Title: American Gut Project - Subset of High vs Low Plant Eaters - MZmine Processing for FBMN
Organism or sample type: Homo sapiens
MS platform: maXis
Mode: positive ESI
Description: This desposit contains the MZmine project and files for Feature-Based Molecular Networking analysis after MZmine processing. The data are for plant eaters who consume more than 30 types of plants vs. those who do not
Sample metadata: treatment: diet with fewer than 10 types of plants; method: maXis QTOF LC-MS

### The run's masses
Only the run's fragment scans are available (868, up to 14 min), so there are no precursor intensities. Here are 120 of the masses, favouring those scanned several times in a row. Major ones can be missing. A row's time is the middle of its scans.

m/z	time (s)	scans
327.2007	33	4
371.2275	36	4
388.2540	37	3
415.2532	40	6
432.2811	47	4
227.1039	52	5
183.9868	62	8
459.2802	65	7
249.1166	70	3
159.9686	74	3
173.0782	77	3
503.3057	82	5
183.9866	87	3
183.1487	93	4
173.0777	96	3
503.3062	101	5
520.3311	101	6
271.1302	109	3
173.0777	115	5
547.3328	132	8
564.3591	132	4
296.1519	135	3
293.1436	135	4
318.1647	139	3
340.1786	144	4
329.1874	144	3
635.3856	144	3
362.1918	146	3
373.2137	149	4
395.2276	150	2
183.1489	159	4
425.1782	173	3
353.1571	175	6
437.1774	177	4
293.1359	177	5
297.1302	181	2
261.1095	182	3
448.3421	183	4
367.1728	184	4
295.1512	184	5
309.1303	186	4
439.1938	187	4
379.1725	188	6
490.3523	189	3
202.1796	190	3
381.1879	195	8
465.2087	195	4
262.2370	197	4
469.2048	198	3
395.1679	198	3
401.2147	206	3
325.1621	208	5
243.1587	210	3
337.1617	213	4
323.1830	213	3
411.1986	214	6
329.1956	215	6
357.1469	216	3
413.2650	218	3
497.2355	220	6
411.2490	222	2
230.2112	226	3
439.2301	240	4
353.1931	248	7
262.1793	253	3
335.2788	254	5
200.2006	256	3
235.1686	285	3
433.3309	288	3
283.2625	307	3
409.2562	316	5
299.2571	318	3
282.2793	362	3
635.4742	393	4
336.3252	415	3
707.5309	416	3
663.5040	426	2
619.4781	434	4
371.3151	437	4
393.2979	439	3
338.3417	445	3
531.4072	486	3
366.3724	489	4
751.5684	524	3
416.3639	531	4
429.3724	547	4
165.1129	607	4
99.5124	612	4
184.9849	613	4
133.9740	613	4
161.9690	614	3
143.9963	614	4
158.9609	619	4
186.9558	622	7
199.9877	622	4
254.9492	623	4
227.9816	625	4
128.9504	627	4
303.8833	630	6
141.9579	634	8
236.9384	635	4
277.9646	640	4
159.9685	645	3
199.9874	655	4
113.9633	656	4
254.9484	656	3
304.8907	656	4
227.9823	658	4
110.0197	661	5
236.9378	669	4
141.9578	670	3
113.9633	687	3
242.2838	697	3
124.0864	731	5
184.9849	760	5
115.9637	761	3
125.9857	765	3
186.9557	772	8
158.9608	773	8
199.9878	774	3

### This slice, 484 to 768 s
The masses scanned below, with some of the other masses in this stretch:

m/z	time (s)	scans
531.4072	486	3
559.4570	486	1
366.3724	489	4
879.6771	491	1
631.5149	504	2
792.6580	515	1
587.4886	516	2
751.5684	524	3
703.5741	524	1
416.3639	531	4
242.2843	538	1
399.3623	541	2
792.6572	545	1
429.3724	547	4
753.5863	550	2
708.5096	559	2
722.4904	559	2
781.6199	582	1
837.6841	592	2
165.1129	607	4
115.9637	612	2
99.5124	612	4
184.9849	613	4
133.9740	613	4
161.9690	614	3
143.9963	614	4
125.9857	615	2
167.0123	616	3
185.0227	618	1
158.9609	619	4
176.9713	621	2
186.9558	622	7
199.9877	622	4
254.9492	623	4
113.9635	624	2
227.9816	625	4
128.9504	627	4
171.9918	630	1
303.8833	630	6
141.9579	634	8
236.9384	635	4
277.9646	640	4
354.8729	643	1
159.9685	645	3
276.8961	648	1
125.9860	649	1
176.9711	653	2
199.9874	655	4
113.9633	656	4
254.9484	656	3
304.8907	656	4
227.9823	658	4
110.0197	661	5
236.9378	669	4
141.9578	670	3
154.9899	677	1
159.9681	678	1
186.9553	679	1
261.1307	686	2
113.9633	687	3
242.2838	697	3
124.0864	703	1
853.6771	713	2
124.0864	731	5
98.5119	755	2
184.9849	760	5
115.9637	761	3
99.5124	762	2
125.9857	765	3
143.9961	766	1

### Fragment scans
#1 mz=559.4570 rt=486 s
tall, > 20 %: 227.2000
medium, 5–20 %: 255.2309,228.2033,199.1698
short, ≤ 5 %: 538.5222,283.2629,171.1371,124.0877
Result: Ion formula probably C32H63O7+. Estimated probability 0.51.
Structure candidates for C32H62O7 [M+H]+, most likely first: CCCCCCCCCCCC(=O)OCCOCCOCCOCCOC(=O)CCCCCCCCCCC, p=43% | something else, p=57%
Annotated peaks: 283.2629 C18H35O2+ | 255.2309 C16H31O2+ | 227.2000 C14H27O2+ | 199.1698 C12H23O2+

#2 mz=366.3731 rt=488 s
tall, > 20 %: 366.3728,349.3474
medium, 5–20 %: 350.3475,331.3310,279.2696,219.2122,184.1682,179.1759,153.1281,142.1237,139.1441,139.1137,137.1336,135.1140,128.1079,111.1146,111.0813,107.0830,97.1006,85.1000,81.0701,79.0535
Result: Likely the lipid FA 24:1 amide (C24H47NO, [M+H]+).

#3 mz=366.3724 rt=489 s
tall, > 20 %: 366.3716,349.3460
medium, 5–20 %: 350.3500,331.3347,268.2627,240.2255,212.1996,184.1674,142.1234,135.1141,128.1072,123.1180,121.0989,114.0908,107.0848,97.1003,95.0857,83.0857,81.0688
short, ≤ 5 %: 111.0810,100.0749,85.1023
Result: Likely the lipid FA 24:1 amide (C24H47NO, [M+H]+). Estimated probability 0.75.
Annotated peaks: 366.3716 C24H48NO+ precursor | 349.3460 C24H45O+ (loss of NH3) | 331.3347 C24H43+ (loss of H2O + NH3) | 268.2627 C17H34NO+ (loss of C7H14) | 212.1996 C13H26NO+ | 128.1072 C7H14NO+ | 114.0908 C6H12NO+ | 111.0810 C7H11O+ | 107.0848 C8H11+ | 100.0749 C5H10NO+ | 97.1003 C7H13+ | 95.0857 C7H11+ | 83.0857 C6H11+ | 81.0688 C6H9+

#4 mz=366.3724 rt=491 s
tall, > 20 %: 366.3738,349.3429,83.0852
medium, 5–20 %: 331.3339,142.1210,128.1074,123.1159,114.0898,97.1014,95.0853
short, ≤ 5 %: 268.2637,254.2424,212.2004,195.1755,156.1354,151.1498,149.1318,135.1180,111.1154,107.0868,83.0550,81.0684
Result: Composition C24H48NO+; not identified further. Estimated probability 0.95. Likely class: Fatty Acyls.
Annotated peaks: 366.3738 C24H48NO+ precursor | 331.3339 C24H43+ (loss of H2O + NH3) | 268.2637 C17H34NO+ (loss of C7H14) | 212.2004 C13H26NO+ | 149.1318 C11H17+ | 128.1074 C7H14NO+ | 123.1159 C9H15+ | 97.1014 C7H13+ | 95.0853 C7H11+ | 83.0852 C6H11+

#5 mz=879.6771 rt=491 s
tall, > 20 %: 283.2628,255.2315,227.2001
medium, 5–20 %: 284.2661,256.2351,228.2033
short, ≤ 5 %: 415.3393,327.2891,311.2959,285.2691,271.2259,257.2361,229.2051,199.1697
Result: Tentatively CCCCCCCCCCCCCCCC(=O)OCCOCCOCCOCCOCCOCCOCCOCCOCCOCCOC(=O)CCCCCCCCCCC or a related isomer (C48H94O13, [M+H]+). Estimated probability 0.68.
Annotated peaks: 283.2628 C18H35O2+ | 255.2315 C16H31O2+ | 227.2001 C14H27O2+

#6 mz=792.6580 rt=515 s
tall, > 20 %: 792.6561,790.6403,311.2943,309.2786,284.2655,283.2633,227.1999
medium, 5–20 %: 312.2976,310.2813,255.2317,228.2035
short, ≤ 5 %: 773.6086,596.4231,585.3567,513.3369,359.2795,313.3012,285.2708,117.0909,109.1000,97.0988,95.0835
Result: Ion formula probably C44H90NO10+. Estimated probability 0.59.
Annotated peaks: 792.6561 C44H90NO10+ precursor | 311.2943 C20H39O2+ | 309.2786 C20H37O2+ | 283.2633 C18H35O2+ | 255.2317 C16H31O2+ | 227.1999 C14H27O2+

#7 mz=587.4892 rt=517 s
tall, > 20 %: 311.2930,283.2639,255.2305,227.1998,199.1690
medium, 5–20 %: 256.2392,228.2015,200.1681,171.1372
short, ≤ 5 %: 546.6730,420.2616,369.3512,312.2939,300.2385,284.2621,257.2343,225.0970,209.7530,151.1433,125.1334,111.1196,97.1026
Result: Likely formula C34H66O7 ([M+H]+, ion C34H67O7+). Estimated probability 0.86.
Structure candidates for C34H66O7 [M+H]+, most likely first: CCCCCCCCCCCCCC(=O)OCCOCCOCCOCCOC(=O)CCCCCCCCCCC (in silico), p=21% | something else, p=79%
Annotated peaks: 311.2930 C20H39O2+ | 283.2639 C18H35O2+ | 255.2305 C16H31O2+ | 227.1998 C14H27O2+ | 199.1690 C12H23O2+ | 171.1372 C10H19O2+

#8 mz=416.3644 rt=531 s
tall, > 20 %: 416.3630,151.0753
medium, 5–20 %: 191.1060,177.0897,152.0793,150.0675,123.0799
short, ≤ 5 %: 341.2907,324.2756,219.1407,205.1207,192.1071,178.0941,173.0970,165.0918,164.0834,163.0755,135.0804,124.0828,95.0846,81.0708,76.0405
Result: Ranked ion formulas (unconfirmed): C24H51NO2P+ 0.09. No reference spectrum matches.

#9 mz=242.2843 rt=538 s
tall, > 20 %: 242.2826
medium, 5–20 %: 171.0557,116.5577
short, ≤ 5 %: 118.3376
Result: Ion formula probably C16H36N+. A better scan would help confirm this.

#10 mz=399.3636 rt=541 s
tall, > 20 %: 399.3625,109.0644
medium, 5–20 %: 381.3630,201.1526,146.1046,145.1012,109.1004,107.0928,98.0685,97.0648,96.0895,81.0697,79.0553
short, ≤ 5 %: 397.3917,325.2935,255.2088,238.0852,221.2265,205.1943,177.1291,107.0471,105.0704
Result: Ion formula probably C28H47O+. Estimated probability 0.57. Likely class: Steroids and steroid derivatives.
Structure candidates for C28H46O [M+H]+, most likely first: CCC(C)CCCC(C)C1CCC2C3CCC4=CC(=O)CCC4(C)C3CCC12C, p=20% | campest-4-en-3-one, CC(C)C(C)CCC(C)C1CCC2C3CCC4=CC(=O)CCC4(C)C3CCC12C, p=5% | something else, p=75%
Annotated peaks: 399.3625 C28H47O+ precursor | 255.2088 C19H27+ | 221.2265 C16H29+ | 205.1943 C15H25+ | 145.1012 C11H13+ | 109.1004 C8H13+ | 109.0644 C7H9O+ | 105.0704 C8H9+ | 97.0648 C6H9O+ | 81.0697 C6H9+

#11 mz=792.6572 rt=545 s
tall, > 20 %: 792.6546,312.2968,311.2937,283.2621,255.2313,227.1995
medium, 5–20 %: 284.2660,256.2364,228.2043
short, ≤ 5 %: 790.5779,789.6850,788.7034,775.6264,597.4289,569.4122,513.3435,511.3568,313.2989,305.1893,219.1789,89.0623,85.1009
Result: Tentatively CCCCCCCCCCCCCCCCCC(=O)OCCOCCOCCOCCOCCOCCOCCOC(=O)CCCCCCCCCCC or a related isomer (C44H86O10, [M+NH4]+). Estimated probability 0.58. Likely class: Glycerolipids.
Annotated peaks: 792.6546 C44H90NO10+ precursor | 311.2937 C20H39O2+ | 283.2621 C18H35O2+ | 255.2313 C16H31O2+ | 227.1995 C14H27O2+

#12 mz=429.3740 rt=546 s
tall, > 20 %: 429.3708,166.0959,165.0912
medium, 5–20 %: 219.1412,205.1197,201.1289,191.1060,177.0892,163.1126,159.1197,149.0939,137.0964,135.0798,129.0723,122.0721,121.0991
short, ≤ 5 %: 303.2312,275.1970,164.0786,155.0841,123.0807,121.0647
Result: Ion formula probably C29H49O2+. Estimated probability 0.83.
Annotated peaks: 429.3708 C29H49O2+ precursor | 303.2312 C20H31O2+ | 191.1060 C12H15O2+ | 165.0912 C10H13O2+ | 137.0964 C9H13O+ | 135.0798 C9H11O+ | 123.0807 C8H11O+ | 121.0647 C8H9O+

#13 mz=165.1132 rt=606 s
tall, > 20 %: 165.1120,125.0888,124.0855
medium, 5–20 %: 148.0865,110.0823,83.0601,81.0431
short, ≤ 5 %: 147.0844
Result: Composition C8H13N4+; not identified further. A better scan would help confirm this.

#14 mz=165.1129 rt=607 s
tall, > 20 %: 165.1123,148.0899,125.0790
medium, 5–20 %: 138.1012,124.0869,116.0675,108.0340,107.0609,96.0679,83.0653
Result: Ion formula probably C8H13N4+.

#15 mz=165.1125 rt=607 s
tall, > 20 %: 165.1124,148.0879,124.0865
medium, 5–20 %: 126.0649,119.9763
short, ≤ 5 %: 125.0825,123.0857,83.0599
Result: Composition C8H13N4+; not identified further. A better scan would help confirm this. Estimated probability 0.92.
Annotated peaks: 165.1124 C8H13N4+ precursor | 125.0825 C5H9N4+ (loss of C3H4) | 124.0865 C6H10N3+ (loss of C2H3N) | 83.0599 C4H7N2+ (loss of C4H6N2)

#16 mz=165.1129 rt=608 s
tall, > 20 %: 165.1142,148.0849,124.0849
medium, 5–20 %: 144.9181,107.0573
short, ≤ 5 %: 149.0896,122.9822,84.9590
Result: Ion formula probably C8H13N4+. A better scan would help confirm this.

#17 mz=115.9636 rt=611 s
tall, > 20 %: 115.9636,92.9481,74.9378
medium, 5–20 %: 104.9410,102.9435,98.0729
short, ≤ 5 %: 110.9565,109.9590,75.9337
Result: Reads as inorganic or metal-containing ion. Estimated probability 0.80.

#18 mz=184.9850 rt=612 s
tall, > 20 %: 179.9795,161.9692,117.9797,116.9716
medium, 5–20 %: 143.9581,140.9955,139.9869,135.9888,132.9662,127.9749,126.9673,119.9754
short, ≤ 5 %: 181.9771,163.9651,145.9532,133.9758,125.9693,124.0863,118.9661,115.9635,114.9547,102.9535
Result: Reads as inorganic or metal-containing ion. Estimated probability 0.80.

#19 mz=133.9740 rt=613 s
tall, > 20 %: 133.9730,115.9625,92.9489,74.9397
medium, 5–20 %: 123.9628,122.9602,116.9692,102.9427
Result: Reads as inorganic or metal-containing ion. Estimated probability 0.80.

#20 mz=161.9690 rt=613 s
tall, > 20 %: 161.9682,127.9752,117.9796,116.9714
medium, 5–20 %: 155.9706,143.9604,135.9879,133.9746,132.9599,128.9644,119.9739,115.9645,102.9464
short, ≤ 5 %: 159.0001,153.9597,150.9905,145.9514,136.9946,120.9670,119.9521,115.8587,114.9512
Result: Reads as inorganic or metal-containing ion. Estimated probability 0.80.

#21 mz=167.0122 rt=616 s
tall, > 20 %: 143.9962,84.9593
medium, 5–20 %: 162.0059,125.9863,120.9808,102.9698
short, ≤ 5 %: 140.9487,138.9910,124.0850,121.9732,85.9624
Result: Reads as inorganic or metal-containing ion. Estimated probability 0.80.

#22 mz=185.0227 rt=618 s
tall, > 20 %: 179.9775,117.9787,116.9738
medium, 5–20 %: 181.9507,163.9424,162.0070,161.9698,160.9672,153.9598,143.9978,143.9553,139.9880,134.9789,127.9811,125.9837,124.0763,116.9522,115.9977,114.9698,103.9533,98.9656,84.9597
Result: Reads as inorganic or metal-containing ion. Estimated probability 0.65.

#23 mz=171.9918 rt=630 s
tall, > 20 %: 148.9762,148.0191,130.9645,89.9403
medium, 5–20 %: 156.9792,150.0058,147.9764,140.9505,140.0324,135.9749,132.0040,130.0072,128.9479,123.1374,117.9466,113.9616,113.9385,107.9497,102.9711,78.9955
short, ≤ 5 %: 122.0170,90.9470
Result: Reads as inorganic or metal-containing ion. Estimated probability 0.65.

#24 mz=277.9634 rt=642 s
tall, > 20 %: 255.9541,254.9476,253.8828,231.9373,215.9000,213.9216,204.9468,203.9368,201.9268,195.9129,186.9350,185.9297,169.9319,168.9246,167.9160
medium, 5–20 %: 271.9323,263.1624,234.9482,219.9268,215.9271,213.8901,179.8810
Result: Reads as inorganic or metal-containing ion. Estimated probability 0.80.

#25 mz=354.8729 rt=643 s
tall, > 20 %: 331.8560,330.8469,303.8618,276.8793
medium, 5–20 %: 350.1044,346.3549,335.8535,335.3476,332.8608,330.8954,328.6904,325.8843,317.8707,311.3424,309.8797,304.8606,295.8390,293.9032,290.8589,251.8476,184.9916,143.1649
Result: Reads as inorganic or metal-containing ion. Estimated probability 0.65.

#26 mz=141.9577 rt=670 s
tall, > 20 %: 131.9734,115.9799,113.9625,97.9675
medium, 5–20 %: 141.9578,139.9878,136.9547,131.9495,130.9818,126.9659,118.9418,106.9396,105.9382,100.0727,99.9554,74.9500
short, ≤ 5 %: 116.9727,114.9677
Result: Reads as inorganic or metal-containing ion. Estimated probability 0.80.

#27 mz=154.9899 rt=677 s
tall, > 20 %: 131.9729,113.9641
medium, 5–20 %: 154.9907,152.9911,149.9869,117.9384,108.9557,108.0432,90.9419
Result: Reads as inorganic or metal-containing ion. Estimated probability 0.65.

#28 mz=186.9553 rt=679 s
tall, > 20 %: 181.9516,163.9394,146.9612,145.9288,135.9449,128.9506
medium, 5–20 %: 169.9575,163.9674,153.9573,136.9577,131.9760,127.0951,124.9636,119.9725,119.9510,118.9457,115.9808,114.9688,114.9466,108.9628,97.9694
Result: Reads as inorganic or metal-containing ion. Estimated probability 0.65.

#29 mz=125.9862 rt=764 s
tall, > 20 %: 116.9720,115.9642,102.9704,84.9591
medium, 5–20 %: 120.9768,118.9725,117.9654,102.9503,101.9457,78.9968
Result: Reads as inorganic or metal-containing ion. Estimated probability 0.80.

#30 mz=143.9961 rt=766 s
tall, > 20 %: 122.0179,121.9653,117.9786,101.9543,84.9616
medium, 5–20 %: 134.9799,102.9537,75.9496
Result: Reads as inorganic or metal-containing ion. Estimated probability 0.65.

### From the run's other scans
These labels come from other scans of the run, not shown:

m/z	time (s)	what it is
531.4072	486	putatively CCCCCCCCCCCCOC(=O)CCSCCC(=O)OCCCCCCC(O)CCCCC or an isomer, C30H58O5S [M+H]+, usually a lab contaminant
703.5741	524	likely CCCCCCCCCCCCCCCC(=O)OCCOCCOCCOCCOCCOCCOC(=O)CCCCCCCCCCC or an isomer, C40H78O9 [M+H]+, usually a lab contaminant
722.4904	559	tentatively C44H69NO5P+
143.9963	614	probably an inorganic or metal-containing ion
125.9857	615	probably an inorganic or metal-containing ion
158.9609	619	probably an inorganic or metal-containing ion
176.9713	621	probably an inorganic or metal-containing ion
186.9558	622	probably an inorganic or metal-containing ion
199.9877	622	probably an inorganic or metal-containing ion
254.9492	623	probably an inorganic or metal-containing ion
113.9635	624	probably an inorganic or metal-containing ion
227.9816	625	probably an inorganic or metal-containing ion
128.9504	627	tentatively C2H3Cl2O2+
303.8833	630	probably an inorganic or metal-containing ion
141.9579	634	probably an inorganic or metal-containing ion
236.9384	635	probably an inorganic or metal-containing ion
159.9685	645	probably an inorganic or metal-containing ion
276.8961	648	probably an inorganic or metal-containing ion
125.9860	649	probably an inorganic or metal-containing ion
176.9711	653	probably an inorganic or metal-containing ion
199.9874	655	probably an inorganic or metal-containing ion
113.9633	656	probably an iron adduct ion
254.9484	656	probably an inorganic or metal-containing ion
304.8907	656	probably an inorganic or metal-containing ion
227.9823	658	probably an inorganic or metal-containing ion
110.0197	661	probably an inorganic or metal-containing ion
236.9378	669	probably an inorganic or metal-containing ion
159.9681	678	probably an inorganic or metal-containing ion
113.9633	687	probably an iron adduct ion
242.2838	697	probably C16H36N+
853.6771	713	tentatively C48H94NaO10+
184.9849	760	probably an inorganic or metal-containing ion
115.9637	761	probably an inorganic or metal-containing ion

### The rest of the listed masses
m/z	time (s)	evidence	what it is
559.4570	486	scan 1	tentatively C32H63O7+
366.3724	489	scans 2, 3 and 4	likely FA 24:1 amide, C24H47NO [M+H]+, usually a lab contaminant
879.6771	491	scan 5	tentatively CCCCCCCCCCCCCCCC(=O)OCCOCCOCCOCCOCCOCCOCCOCCOCCOCCOC(=O)CCCCCCCCCCC or an isomer, C48H94O13 [M+H]+, usually a lab contaminant
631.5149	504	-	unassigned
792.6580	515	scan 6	tentatively C44H90NO10+
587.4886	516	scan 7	probably C34H66O7 [M+H]+
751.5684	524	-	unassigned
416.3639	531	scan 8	unassigned
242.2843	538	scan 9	tentatively C16H36N+
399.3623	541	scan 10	tentatively C28H47O+
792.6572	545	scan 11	tentatively CCCCCCCCCCCCCCCCCC(=O)OCCOCCOCCOCCOCCOCCOCCOC(=O)CCCCCCCCCCC or an isomer, C44H86O10 [M+NH4]+, usually a lab contaminant
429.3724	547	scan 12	tentatively C29H49O2+
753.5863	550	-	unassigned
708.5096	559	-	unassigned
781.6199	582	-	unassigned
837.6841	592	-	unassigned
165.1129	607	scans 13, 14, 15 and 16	probably C8H13N4+
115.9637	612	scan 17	probably an inorganic or metal-containing ion
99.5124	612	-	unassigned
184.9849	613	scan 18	probably an inorganic or metal-containing ion
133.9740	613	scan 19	probably an inorganic or metal-containing ion
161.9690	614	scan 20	probably an inorganic or metal-containing ion
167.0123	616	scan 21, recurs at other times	probably an inorganic or metal-containing ion (perhaps background, or a peak's tail)
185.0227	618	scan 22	probably an inorganic or metal-containing ion
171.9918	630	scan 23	probably an inorganic or metal-containing ion
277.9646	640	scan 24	probably an inorganic or metal-containing ion
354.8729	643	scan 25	probably an inorganic or metal-containing ion
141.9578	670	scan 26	probably an inorganic or metal-containing ion
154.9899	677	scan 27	probably an inorganic or metal-containing ion
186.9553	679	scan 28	probably an inorganic or metal-containing ion
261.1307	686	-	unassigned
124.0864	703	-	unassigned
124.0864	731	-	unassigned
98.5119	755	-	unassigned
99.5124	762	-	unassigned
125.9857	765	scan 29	probably an inorganic or metal-containing ion
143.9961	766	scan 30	probably an inorganic or metal-containing ion